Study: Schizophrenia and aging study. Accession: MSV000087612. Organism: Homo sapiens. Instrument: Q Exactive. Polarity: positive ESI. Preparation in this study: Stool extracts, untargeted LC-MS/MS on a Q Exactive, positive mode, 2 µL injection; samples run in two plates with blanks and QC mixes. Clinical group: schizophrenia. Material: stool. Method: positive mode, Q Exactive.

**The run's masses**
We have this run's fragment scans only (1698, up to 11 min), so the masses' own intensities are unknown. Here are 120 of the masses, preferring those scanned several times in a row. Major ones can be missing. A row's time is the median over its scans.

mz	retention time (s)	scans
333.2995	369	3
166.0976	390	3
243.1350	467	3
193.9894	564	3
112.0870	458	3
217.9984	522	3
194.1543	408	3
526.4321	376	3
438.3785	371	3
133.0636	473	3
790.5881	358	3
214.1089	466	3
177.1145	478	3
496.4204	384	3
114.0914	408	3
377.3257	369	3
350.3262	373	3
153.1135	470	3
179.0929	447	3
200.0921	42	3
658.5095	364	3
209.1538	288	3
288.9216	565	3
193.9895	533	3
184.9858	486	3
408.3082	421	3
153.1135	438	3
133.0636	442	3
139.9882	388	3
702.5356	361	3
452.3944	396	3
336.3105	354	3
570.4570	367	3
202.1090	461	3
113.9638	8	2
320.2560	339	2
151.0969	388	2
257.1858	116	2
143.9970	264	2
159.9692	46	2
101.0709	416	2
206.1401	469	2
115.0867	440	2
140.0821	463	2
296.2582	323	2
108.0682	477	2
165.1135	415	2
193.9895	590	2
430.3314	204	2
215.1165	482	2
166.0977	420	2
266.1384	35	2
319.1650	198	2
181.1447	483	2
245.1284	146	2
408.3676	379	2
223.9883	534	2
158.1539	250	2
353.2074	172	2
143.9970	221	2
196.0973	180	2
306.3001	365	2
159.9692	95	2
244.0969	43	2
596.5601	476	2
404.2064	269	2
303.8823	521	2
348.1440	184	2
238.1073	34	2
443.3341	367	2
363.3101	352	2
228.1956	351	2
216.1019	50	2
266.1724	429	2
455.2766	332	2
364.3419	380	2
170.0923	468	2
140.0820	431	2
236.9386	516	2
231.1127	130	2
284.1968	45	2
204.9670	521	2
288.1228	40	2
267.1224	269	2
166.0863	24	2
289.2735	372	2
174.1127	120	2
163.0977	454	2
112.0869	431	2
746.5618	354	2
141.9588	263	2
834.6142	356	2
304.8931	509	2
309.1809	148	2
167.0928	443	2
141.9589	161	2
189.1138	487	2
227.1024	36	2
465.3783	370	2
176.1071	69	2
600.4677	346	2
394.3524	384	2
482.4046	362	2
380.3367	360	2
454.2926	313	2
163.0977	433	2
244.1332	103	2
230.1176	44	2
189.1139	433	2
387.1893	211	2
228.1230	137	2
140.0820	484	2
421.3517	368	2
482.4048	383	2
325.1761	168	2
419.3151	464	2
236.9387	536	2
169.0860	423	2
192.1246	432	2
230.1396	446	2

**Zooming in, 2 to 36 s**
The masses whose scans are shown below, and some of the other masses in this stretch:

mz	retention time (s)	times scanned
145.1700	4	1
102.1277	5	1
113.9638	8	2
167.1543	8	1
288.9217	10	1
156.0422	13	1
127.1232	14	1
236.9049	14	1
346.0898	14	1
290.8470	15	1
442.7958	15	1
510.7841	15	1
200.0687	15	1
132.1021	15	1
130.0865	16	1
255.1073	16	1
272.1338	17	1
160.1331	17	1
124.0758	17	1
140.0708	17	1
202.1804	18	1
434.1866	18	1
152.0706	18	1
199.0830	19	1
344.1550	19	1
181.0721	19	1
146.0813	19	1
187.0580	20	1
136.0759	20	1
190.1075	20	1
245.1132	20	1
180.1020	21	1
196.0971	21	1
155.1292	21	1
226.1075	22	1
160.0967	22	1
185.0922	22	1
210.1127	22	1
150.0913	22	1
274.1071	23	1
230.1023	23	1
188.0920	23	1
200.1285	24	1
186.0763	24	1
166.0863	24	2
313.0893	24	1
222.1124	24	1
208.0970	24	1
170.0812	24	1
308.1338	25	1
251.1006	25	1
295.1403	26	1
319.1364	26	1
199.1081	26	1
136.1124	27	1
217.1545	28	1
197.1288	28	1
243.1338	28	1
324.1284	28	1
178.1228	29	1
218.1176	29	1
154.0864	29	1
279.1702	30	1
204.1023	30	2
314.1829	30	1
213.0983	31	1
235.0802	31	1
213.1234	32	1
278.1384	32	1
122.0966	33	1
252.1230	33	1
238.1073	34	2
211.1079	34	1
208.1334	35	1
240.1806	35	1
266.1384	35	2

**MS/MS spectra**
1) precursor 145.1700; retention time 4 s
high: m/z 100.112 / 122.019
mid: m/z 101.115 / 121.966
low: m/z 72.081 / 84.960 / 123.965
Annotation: Likely formula C8H20N2 ([M+H]+, ion C8H21N2+).
Peak formulas, by exact mass:
  72.081 = C4H10N+ loss of C4H11N
  100.112 = C6H14N+ loss of C2H7N

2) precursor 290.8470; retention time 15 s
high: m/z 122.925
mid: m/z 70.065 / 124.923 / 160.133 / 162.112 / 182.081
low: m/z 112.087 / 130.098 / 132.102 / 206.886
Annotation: By mass alone: 70.065 C4H8N+.

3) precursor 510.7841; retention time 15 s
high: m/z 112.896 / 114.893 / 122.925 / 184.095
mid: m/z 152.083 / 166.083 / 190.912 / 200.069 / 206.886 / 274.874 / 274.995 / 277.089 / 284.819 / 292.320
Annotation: Likely inorganic or metal-containing ion.

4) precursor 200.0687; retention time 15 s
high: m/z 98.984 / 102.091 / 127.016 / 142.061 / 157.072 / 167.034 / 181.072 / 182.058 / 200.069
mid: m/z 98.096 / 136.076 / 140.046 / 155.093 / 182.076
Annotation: Losses from the precursor: H2O to 182.058, H3PO4 to 102.091. By mass alone: 142.061 C5H8N3O2+, 140.046 C5H6N3O2+, 136.076 C8H10NO+, 102.091 C5H12NO+.

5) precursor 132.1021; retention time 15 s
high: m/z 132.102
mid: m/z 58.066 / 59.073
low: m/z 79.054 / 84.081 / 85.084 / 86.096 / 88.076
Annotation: Ion formula C6H14NO2+; adduct and structure open.
Peak formulas, by exact mass:
  58.066 = C3H8N+ loss of C3H6O2
  79.054 = C6H7+ loss of 2 H2O + NH3
  84.081 = C5H10N+ loss of CH4O2
  86.096 = C5H12N+ loss of CH2O2
  88.076 = C4H10NO+ loss of C2H4O
  132.102 = precursor
Possible structures for C6H13NO2 [M+H]+ (probability):
  Alanine betaine, CC(C(=O)[O-])[N+](C)(C)C, p=27%
  something else, p=73%

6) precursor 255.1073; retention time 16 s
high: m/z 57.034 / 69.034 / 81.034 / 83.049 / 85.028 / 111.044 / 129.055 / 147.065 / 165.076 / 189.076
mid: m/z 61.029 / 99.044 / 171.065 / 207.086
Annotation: Ion formula C9H19O8+; adduct and structure open.
Peak formulas, by exact mass:
  57.034 = C3H5O+
  61.029 = C2H5O2+
  69.034 = C4H5O+
  81.034 = C5H5O+
  83.049 = C5H7O+
  85.028 = C4H5O2+
  99.044 = C5H7O2+
  111.044 = C6H7O2+
  129.055 = C6H9O3+
  147.065 = C6H11O4+
  165.076 = C6H13O5+ loss of C3H6O3
  171.065 = C8H11O4+
  189.076 = C8H13O5+
  207.086 = C8H15O6+ loss of CH4O2

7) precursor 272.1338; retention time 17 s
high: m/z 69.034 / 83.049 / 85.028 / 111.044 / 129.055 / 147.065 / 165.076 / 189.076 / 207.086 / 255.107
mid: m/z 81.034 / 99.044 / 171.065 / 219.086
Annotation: Likely formula C9H18O8 ([M+NH4]+, ion C9H22NO8+).
Peak formulas, by exact mass:
  69.034 = C4H5O+
  81.034 = C5H5O+
  83.049 = C5H7O+
  85.028 = C4H5O2+
  99.044 = C5H7O2+
  111.044 = C6H7O2+
  129.055 = C6H9O3+
  147.065 = C6H11O4+
  165.076 = C6H13O5+
  171.065 = C8H11O4+
  189.076 = C8H13O5+
  207.086 = C8H15O6+
  219.086 = C9H15O6+ loss of 2 H2O + NH3
  255.107 = C9H19O8+ loss of NH3

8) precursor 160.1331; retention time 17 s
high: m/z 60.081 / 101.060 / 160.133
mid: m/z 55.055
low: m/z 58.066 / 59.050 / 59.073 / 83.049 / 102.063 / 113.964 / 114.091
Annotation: Ion formula C8H18NO2+; adduct and structure open.
Peak formulas, by exact mass:
  55.055 = C4H7+
  58.066 = C3H8N+
  60.081 = C3H10N+
  83.049 = C5H7O+
  101.060 = C5H9O2+ loss of C3H9N
  114.091 = C6H12NO+ loss of C2H6O
  160.133 = precursor

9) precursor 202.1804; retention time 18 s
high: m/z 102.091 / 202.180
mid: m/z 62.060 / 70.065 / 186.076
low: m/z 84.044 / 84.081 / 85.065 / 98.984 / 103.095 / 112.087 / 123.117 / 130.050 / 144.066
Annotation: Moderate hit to 4-Hydroxy-1-(2-hydroxyethyl)-2,2,6,6-tetramethylpiperidine, CC1(C)CC(O)CC(C)(C)N1CCO; C11H23NO2 as [M+H]+. The formula is firmer than the structure.
Peak formulas, by exact mass:
  62.060 = C2H8NO+
  84.081 = C5H10N+
  85.065 = C5H9O+
  102.091 = C5H12NO+
  123.117 = C9H15+
  202.180 = precursor

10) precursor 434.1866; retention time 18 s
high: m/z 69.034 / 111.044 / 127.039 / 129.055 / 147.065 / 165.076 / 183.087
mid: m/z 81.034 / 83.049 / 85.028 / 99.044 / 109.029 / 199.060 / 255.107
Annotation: Likely formula C15H28O13 ([M+NH4]+, ion C15H32NO13+).
Peak formulas, by exact mass:
  69.034 = C4H5O+
  81.034 = C5H5O+
  83.049 = C5H7O+
  85.028 = C4H5O2+
  99.044 = C5H7O2+
  109.029 = C6H5O2+
  111.044 = C6H7O2+
  127.039 = C6H7O3+
  129.055 = C6H9O3+
  147.065 = C6H11O4+
  165.076 = C6H13O5+
  183.087 = C6H15O6+
  199.060 = C9H11O5+
  255.107 = C9H19O8+

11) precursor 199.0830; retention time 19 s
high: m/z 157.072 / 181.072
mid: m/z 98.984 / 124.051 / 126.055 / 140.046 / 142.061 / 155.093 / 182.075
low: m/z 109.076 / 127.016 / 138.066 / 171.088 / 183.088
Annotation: Likely formula C7H10N4O3 ([M+H]+, ion C7H11N4O3+). Likely class: Organonitrogen compounds.
Peak formulas, by exact mass:
  124.051 = C5H6N3O+ loss of C2H5NO2
  126.055 = C6H8NO2+ loss of CH3N3O
  138.066 = C6H8N3O+ loss of CH3NO2
  140.046 = C5H6N3O2+ loss of C2H5NO
  142.061 = C5H8N3O2+ loss of C2H3NO
  155.093 = C6H11N4O+ loss of CO2
  157.072 = C5H9N4O2+ loss of C2H2O
  181.072 = C7H9N4O2+ loss of H2O

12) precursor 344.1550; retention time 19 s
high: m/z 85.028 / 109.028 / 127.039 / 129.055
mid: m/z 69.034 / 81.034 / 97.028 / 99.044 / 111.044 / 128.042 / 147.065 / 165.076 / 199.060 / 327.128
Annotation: Likely formula C12H22O10 ([M+NH4]+, ion C12H26NO10+).
Peak formulas, by exact mass:
  69.034 = C4H5O+
  81.034 = C5H5O+
  85.028 = C4H5O2+
  97.028 = C5H5O2+
  99.044 = C5H7O2+
  109.028 = C6H5O2+
  111.044 = C6H7O2+
  127.039 = C6H7O3+
  129.055 = C6H9O3+
  147.065 = C6H11O4+
  165.076 = C6H13O5+
  199.060 = C9H11O5+
  327.128 = C12H23O10+ loss of NH3

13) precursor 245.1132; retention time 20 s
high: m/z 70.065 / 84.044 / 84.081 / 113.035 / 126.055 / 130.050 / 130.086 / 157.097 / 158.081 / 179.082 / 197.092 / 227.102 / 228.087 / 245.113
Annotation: Likely formula C10H16N2O5 ([M+H]+, ion C10H17N2O5+). Likely class: Carboxylic acids and derivatives.
Peak formulas, by exact mass:
  70.065 = C4H8N+
  84.044 = C4H6NO+
  84.081 = C5H10N+
  113.035 = C4H5N2O2+
  126.055 = C6H8NO2+
  130.050 = C5H8NO3+
  130.086 = C6H12NO2+
  157.097 = C7H13N2O2+ loss of C3H4O3
  158.081 = C7H12NO3+ loss of C3H5NO2
  179.082 = C9H11N2O2+
  197.092 = C9H13N2O3+ loss of CH4O2
  227.102 = C10H15N2O4+ loss of H2O
  228.087 = C10H14NO5+ loss of NH3
  245.113 = precursor
Possible structures for C10H16N2O5 [M+H]+ (probability):
  gamma-Glutamylproline, NC(CCC(=O)N1CCCC1C(=O)O)C(=O)O, p=7%
  Prolylglutamic acid, O=C(O)CCC(NC(=O)C1CCCN1)C(=O)O, p=3%
  something else, p=90%

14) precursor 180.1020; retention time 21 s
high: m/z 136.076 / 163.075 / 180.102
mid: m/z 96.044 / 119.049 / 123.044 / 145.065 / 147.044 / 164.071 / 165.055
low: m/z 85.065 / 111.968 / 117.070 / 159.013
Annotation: Ion formula C10H14NO2+; adduct and structure open.
Peak formulas, by exact mass:
  85.065 = C5H9O+ loss of C5H5NO
  96.044 = C5H6NO+ loss of C5H8O
  117.070 = C9H9+ loss of CH5NO2
  119.049 = C8H7O+ loss of C2H7NO
  123.044 = C7H7O2+ loss of C3H7N
  136.076 = C8H10NO+ loss of C2H4O
  145.065 = C10H9O+ loss of H2O + NH3
  163.075 = C10H11O2+ loss of NH3
  164.071 = C9H10NO2+ loss of CH4
  180.102 = precursor

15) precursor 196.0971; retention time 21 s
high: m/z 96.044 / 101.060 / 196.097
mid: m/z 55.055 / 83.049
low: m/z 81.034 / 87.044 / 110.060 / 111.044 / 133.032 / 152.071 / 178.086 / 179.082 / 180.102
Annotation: Ion formula C10H14NO3+; adduct and structure open.
Peak formulas, by exact mass:
  55.055 = C4H7+
  81.034 = C5H5O+
  83.049 = C5H7O+
  87.044 = C4H7O2+
  96.044 = C5H6NO+
  101.060 = C5H9O2+ loss of C5H5NO
  110.060 = C6H8NO+ loss of C4H6O2
  111.044 = C6H7O2+ loss of C4H7NO
  152.071 = C8H10NO2+ loss of C2H4O
  178.086 = C10H12NO2+ loss of H2O
  196.097 = precursor
Possible structures for C10H13NO3 [M+H]+ (probability):
  5-(4-oxo-1-pyridinyl)pentanoic acid, O=C(O)CCCCn1ccc(=O)cc1, p=14%
  O=C([O-])CCCC[n+]1cccc(O)c1 (in silico), p=3%
  something else, p=83%

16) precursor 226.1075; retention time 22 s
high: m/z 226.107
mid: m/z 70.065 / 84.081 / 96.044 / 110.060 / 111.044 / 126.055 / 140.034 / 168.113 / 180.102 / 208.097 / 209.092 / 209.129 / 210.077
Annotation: Likely formula C11H15NO4 ([M+H]+, ion C11H16NO4+). Likely class: Carboxylic acids and derivatives.
Peak formulas, by exact mass:
  70.065 = C4H8N+
  84.081 = C5H10N+
  96.044 = C5H6NO+
  110.060 = C6H8NO+
  111.044 = C6H7O2+
  126.055 = C6H8NO2+
  140.034 = C6H6NO3+ loss of C5H10O
  180.102 = C10H14NO2+ loss of CH2O2
  208.097 = C11H14NO3+ loss of H2O
  210.077 = C10H12NO4+ loss of CH4
  226.107 = precursor

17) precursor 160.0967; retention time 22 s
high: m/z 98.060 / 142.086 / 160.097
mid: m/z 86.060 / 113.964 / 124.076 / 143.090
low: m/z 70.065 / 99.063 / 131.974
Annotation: Ion formula C7H14NO3+; adduct and structure open. Likely class: Pyrrolidines.
Peak formulas, by exact mass:
  86.060 = C4H8NO+ loss of C3H6O2
  98.060 = C5H8NO+ loss of C2H6O2
  124.076 = C7H10NO+ loss of 2 H2O
  142.086 = C7H12NO2+ loss of H2O
  160.097 = precursor

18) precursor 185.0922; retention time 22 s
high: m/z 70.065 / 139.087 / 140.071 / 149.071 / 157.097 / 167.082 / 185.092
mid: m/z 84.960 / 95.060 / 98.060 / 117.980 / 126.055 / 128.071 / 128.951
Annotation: Ion formula C8H13N2O3+; adduct and structure open.
Peak formulas, by exact mass:
  70.065 = C4H8N+
  95.060 = C5H7N2+ loss of C3H6O3
  98.060 = C5H8NO+ loss of C3H5NO2
  126.055 = C6H8NO2+ loss of C2H5NO
  128.071 = C6H10NO2+ loss of C2H3NO
  139.087 = C7H11N2O+ loss of CH2O2
  140.071 = C7H10NO2+ loss of CH3NO
  149.071 = C8H9N2O+ loss of 2 H2O
  157.097 = C7H13N2O2+ loss of CO
  167.082 = C8H11N2O2+ loss of H2O
  185.092 = precursor

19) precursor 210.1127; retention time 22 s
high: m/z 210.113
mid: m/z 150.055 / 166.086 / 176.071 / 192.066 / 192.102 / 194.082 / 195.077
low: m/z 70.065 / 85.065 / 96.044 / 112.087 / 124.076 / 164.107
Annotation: Ion formula C11H16NO3+; adduct and structure open.
Peak formulas, by exact mass:
  70.065 = C4H8N+
  85.065 = C5H9O+
  96.044 = C5H6NO+
  124.076 = C7H10NO+ loss of C4H6O2
  150.055 = C8H8NO2+ loss of C3H8O
  164.107 = C10H14NO+ loss of CH2O2
  166.086 = C9H12NO2+ loss of C2H4O
  176.071 = C10H10NO2+
  192.102 = C11H14NO2+ loss of H2O
  194.082 = C10H12NO3+ loss of CH4
  210.113 = precursor

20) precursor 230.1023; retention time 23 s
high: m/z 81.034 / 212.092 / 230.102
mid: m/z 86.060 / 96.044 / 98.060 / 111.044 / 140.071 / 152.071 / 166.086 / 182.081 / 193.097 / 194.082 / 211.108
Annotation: Ion formula C10H16NO5+; adduct and structure open.
Peak formulas, by exact mass:
  81.034 = C5H5O+
  86.060 = C4H8NO+
  96.044 = C5H6NO+
  98.060 = C5H8NO+
  111.044 = C6H7O2+
  140.071 = C7H10NO2+ loss of C3H6O3
  152.071 = C8H10NO2+ loss of C2H6O3
  166.086 = C9H12NO2+ loss of CH2O2 + H2O
  182.081 = C9H12NO3+ loss of CH4O2
  194.082 = C10H12NO3+ loss of 2 H2O
  212.092 = C10H14NO4+ loss of H2O
  230.102 = precursor

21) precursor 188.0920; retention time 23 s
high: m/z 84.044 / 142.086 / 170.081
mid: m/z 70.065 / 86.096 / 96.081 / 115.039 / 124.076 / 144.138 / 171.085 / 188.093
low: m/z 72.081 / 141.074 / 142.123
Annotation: Ion formula C8H14NO4+; adduct and structure open.
Peak formulas, by exact mass:
  70.065 = C4H8N+
  72.081 = C4H10N+
  84.044 = C4H6NO+
  86.096 = C5H12N+
  96.081 = C6H10N+ loss of C2H4O4
  115.039 = C5H7O3+ loss of C3H7NO
  124.076 = C7H10NO+ loss of CH2O2 + H2O
  142.086 = C7H12NO2+ loss of CH2O2
  170.081 = C8H12NO3+ loss of H2O
  188.093 = precursor

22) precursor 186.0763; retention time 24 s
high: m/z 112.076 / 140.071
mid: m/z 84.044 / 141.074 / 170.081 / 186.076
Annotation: Likely formula C8H11NO4 ([M+H]+, ion C8H12NO4+).
Peak formulas, by exact mass:
  84.044 = C4H6NO+
  112.076 = C6H10NO+ loss of C2H2O3
  140.071 = C7H10NO2+ loss of CH2O2
  186.076 = precursor
Possible structures for C8H11NO4 [M+H]+ (probability):
  CC(=O)CN1C(=O)CCC1C(=O)O (in silico), p=9%
  1-(2-oxopropanoyl)pyrrolidine-2-carboxylic acid, CC(=O)C(=O)N1CCCC1C(=O)O, p=5%
  something else, p=86%

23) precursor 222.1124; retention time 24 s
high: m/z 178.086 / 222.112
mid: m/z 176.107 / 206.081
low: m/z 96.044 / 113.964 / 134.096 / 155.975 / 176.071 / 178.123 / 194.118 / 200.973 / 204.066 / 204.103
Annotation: Ion formula C12H16NO3+; adduct and structure open.
Peak formulas, by exact mass:
  96.044 = C5H6NO+
  134.096 = C9H12N+ loss of C3H4O3
  176.071 = C10H10NO2+ loss of C2H6O
  176.107 = C11H14NO+ loss of CH2O2
  178.086 = C10H12NO2+ loss of C2H4O
  178.123 = C11H16NO+ loss of CO2
  194.118 = C11H16NO2+ loss of CO
  204.103 = C12H14NO2+ loss of H2O
  206.081 = C11H12NO3+ loss of CH4
  222.112 = precursor

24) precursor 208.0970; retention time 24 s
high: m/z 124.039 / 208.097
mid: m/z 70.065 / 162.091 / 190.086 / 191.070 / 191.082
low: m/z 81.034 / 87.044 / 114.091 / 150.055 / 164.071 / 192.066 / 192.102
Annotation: Ion formula C11H14NO3+; adduct and structure open.
Peak formulas, by exact mass:
  70.065 = C4H8N+
  81.034 = C5H5O+
  87.044 = C4H7O2+
  124.039 = C6H6NO2+ loss of C5H8O
  150.055 = C8H8NO2+ loss of C3H6O
  162.091 = C10H12NO+ loss of CH2O2
  164.071 = C9H10NO2+ loss of C2H4O
  190.086 = C11H12NO2+ loss of H2O
  191.070 = C11H11O3+ loss of NH3
  192.066 = C10H10NO3+ loss of CH4
  208.097 = precursor

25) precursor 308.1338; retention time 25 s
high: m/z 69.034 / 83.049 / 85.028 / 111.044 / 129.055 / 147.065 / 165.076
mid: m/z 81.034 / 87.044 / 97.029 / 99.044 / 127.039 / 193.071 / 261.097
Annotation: Ion formula C12H22NO8+; adduct and structure open.
Peak formulas, by exact mass:
  69.034 = C4H5O+
  81.034 = C5H5O+
  83.049 = C5H7O+
  85.028 = C4H5O2+
  87.044 = C4H7O2+
  97.029 = C5H5O2+
  99.044 = C5H7O2+
  111.044 = C6H7O2+
  127.039 = C6H7O3+
  129.055 = C6H9O3+
  147.065 = C6H11O4+
  165.076 = C6H13O5+
  193.071 = C7H13O6+
  261.097 = C11H17O7+ loss of CH5NO

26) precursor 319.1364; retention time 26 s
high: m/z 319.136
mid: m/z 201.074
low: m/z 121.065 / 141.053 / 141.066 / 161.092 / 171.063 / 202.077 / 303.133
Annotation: Likely formula C12H24O8 ([M+Na]+, ion C12H24NaO8+).
Peak formulas, by exact mass:
  121.065 = C8H9O+
  141.053 = C5H10NaO3+
  171.063 = C6H12NaO4+
  201.074 = C7H14NaO5+
  319.136 = precursor

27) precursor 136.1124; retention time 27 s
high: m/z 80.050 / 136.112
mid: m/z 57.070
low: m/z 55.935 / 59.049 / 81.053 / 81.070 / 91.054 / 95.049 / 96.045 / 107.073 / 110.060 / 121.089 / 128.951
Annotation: Ion formula C9H14N+; adduct and structure open.
Peak formulas, by exact mass:
  57.070 = C4H9+ loss of C5H5N
  80.050 = C5H6N+ loss of C4H8
  91.054 = C7H7+ loss of C2H7N
  136.112 = precursor

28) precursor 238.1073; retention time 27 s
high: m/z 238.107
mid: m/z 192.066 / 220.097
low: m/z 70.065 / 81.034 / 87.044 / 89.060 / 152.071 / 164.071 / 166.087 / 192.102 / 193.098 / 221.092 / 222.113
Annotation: Likely formula C12H15NO4 ([M+H]+, ion C12H16NO4+).
Peak formulas, by exact mass:
  70.065 = C4H8N+
  81.034 = C5H5O+
  87.044 = C4H7O2+
  89.060 = C4H9O2+
  152.071 = C8H10NO2+ loss of C4H6O2
  164.071 = C9H10NO2+ loss of C3H6O2
  166.087 = C9H12NO2+ loss of C3H4O2
  192.066 = C10H10NO3+ loss of C2H6O
  192.102 = C11H14NO2+ loss of CH2O2
  220.097 = C12H14NO3+ loss of H2O
  238.107 = precursor

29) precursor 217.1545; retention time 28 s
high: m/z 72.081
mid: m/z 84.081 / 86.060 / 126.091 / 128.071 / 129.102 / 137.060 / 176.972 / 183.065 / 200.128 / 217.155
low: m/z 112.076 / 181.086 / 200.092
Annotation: Likely formula C10H20N2O3 ([M+H]+, ion C10H21N2O3+).
Peak formulas, by exact mass:
  72.081 = C4H10N+
  84.081 = C5H10N+
  86.060 = C4H8NO+
  112.076 = C6H10NO+
  126.091 = C7H12NO+ loss of C3H9NO2
  128.071 = C6H10NO2+ loss of C4H11NO
  129.102 = C6H13N2O+ loss of C4H8O2
  200.128 = C10H18NO3+ loss of NH3
  217.155 = precursor

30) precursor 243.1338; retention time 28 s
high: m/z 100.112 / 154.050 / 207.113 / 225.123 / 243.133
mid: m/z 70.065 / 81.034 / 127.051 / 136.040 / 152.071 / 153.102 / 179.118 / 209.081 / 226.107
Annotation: Likely formula C11H18N2O4 ([M+H]+, ion C11H19N2O4+).
Peak formulas, by exact mass:
  70.065 = C4H8N+
  81.034 = C5H5O+
  100.112 = C6H14N+
  127.051 = C5H7N2O2+
  152.071 = C8H10NO2+ loss of C3H9NO2
  153.102 = C8H13N2O+ loss of C3H6O3
  154.050 = C7H8NO3+ loss of C4H11NO
  179.118 = C10H15N2O+ loss of CH2O2 + H2O
  207.113 = C11H15N2O2+ loss of 2 H2O
  225.123 = C11H17N2O3+ loss of H2O
  226.107 = C11H16NO4+ loss of NH3
  243.133 = precursor

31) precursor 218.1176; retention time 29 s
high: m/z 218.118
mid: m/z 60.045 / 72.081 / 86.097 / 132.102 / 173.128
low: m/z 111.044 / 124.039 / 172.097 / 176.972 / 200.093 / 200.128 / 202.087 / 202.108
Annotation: Likely formula C13H15NO2 ([M+H]+, ion C13H16NO2+).
Peak formulas, by exact mass:
  60.045 = C2H6NO+
  72.081 = C4H10N+
  86.097 = C5H12N+
  111.044 = C6H7O2+
  124.039 = C6H6NO2+ loss of C7H10
  202.087 = C12H12NO2+ loss of CH4
  218.118 = precursor

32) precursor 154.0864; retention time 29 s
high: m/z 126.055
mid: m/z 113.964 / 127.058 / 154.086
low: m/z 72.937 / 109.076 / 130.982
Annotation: Ion formula C8H12NO2+; adduct and structure open.
Peak formulas, by exact mass:
  126.055 = C6H8NO2+ loss of C2H4
  154.086 = precursor

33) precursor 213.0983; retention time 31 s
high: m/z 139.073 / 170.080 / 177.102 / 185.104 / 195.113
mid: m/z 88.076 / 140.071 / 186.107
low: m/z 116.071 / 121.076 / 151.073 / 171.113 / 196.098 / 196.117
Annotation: Likely formula C8H12N4O3 ([M+H]+, ion C8H13N4O3+). Likely class: Diazines.
Peak formulas, by exact mass:
  88.076 = C4H10NO+
  140.071 = C7H10NO2+ loss of CH3N3O
  170.080 = C6H10N4O2+•
  185.104 = C7H13N4O2+ loss of CO
Possible structures for C8H12N4O3 [M+H]+ (probability):
  CN(C=O)c1c(N)n(C)c(=O)n(C)c1=O, p=42%
  COc1nc(N)nc(OC)c1N(C)C=O (in silico), p=3%
  something else, p=55%

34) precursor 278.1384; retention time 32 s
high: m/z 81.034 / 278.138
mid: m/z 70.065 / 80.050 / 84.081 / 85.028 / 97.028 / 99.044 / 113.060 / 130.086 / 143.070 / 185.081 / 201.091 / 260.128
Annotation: Ion formula C15H20NO4+; adduct and structure open.
Peak formulas, by exact mass:
  70.065 = C4H8N+
  80.050 = C5H6N+
  81.034 = C5H5O+
  84.081 = C5H10N+
  85.028 = C4H5O2+
  97.028 = C5H5O2+
  99.044 = C5H7O2+
  113.060 = C6H9O2+
  130.086 = C6H12NO2+
  143.070 = C7H11O3+
  185.081 = C9H13O4+ loss of C6H7N
  201.091 = C13H13O2+ loss of C2H7NO2
  260.128 = C15H18NO3+ loss of H2O
  278.138 = precursor

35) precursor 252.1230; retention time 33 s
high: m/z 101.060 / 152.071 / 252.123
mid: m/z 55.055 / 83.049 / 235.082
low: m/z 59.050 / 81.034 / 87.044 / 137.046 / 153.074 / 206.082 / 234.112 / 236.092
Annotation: Ion formula C13H18NO4+; adduct and structure open.
Peak formulas, by exact mass:
  55.055 = C4H7+
  59.050 = C3H7O+
  81.034 = C5H5O+
  83.049 = C5H7O+
  87.044 = C4H7O2+
  101.060 = C5H9O2+
  152.071 = C8H10NO2+
  206.082 = C11H12NO3+ loss of C2H6O
  234.112 = C13H16NO3+ loss of H2O
  236.092 = C12H14NO4+ loss of CH4
  252.123 = precursor

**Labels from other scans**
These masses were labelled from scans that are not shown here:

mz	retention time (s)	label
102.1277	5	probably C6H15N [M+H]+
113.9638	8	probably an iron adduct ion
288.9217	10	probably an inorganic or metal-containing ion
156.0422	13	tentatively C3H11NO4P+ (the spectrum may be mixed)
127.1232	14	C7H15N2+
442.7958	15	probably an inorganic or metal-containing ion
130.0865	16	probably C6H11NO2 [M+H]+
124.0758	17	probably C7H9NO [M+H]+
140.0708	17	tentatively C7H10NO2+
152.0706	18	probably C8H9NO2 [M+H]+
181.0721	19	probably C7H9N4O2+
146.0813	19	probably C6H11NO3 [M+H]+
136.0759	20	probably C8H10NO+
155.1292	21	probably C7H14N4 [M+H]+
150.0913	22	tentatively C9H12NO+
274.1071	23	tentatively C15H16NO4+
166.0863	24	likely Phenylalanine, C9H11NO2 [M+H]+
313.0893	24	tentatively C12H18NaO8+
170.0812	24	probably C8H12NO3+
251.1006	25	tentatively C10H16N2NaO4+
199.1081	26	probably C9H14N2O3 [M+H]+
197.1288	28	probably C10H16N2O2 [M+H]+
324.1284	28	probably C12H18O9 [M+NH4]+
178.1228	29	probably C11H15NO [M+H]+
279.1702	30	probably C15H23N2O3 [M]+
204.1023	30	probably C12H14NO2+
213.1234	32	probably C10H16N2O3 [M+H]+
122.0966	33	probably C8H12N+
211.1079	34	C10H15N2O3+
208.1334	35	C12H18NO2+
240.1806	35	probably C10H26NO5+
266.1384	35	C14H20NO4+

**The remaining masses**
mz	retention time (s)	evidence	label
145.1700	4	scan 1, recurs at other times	probably C8H20N2 [M+H]+ (perhaps background, or a peak's tail)
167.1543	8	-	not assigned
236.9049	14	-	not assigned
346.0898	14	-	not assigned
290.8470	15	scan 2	not assigned
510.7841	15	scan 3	probably an inorganic or metal-containing ion
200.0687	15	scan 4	not assigned
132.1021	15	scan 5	C6H14NO2+
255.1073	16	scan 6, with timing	probably [M+H]+ of the molecule that gives 272.1338 (C9H18O8)
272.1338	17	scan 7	probably C9H18O8 [M+NH4]+
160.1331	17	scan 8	C8H18NO2+
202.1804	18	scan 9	tentatively 4-Hydroxy-1-(2-hydroxyethyl)-2,2,6,6-tetramethylpiperidine or an isomer, C11H23NO2 [M+H]+, usually a lab contaminant
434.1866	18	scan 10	probably C15H28O13 [M+NH4]+
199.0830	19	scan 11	probably C7H10N4O3 [M+H]+
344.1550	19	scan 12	probably C12H22O10 [M+NH4]+
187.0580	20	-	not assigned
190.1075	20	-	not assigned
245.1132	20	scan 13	probably C10H16N2O5 [M+H]+
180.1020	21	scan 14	C10H14NO2+
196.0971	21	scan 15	C10H14NO3+
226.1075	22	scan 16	probably C11H15NO4 [M+H]+
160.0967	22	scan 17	C7H14NO3+
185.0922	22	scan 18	C8H13N2O3+
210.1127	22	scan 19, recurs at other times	C11H16NO3+ (perhaps background, or a peak's tail)
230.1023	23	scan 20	C10H16NO5+
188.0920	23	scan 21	C8H14NO4+
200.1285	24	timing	probably [M+H-NH3]+ of the molecule that gives 217.1545 (C10H20N2O3)
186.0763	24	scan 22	probably C8H11NO4 [M+H]+
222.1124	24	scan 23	C12H16NO3+
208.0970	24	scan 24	C11H14NO3+
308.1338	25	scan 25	C12H22NO8+
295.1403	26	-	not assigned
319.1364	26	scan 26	probably C12H24O8 [M+Na]+
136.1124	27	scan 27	C9H14N+
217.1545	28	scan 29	probably C10H20N2O3 [M+H]+
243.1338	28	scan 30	probably C11H18N2O4 [M+H]+
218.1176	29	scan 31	probably C13H15NO2 [M+H]+
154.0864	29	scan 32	C8H12NO2+
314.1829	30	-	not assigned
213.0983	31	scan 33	probably C8H12N4O3 [M+H]+
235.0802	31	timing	probably [M+Na]+ of the molecule that gives 213.0983 (C8H12N4O3)
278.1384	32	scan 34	C15H20NO4+
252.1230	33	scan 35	C13H18NO4+
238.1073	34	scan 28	probably C12H15NO4 [M+H]+

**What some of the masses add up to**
- At 17 s, 2 masses probably come from one molecule, C9H18O8: 272.1338 [M+NH4]+ and 255.1073 [M+H]+.
- At 28 s, 2 masses probably come from one molecule, C10H20N2O3: 217.1545 [M+H]+ and 200.1285 [M+H-NH3]+.
- At 31 s, 2 masses probably come from one molecule, C8H12N4O3: 213.0983 [M+H]+ and 235.0802 [M+Na]+.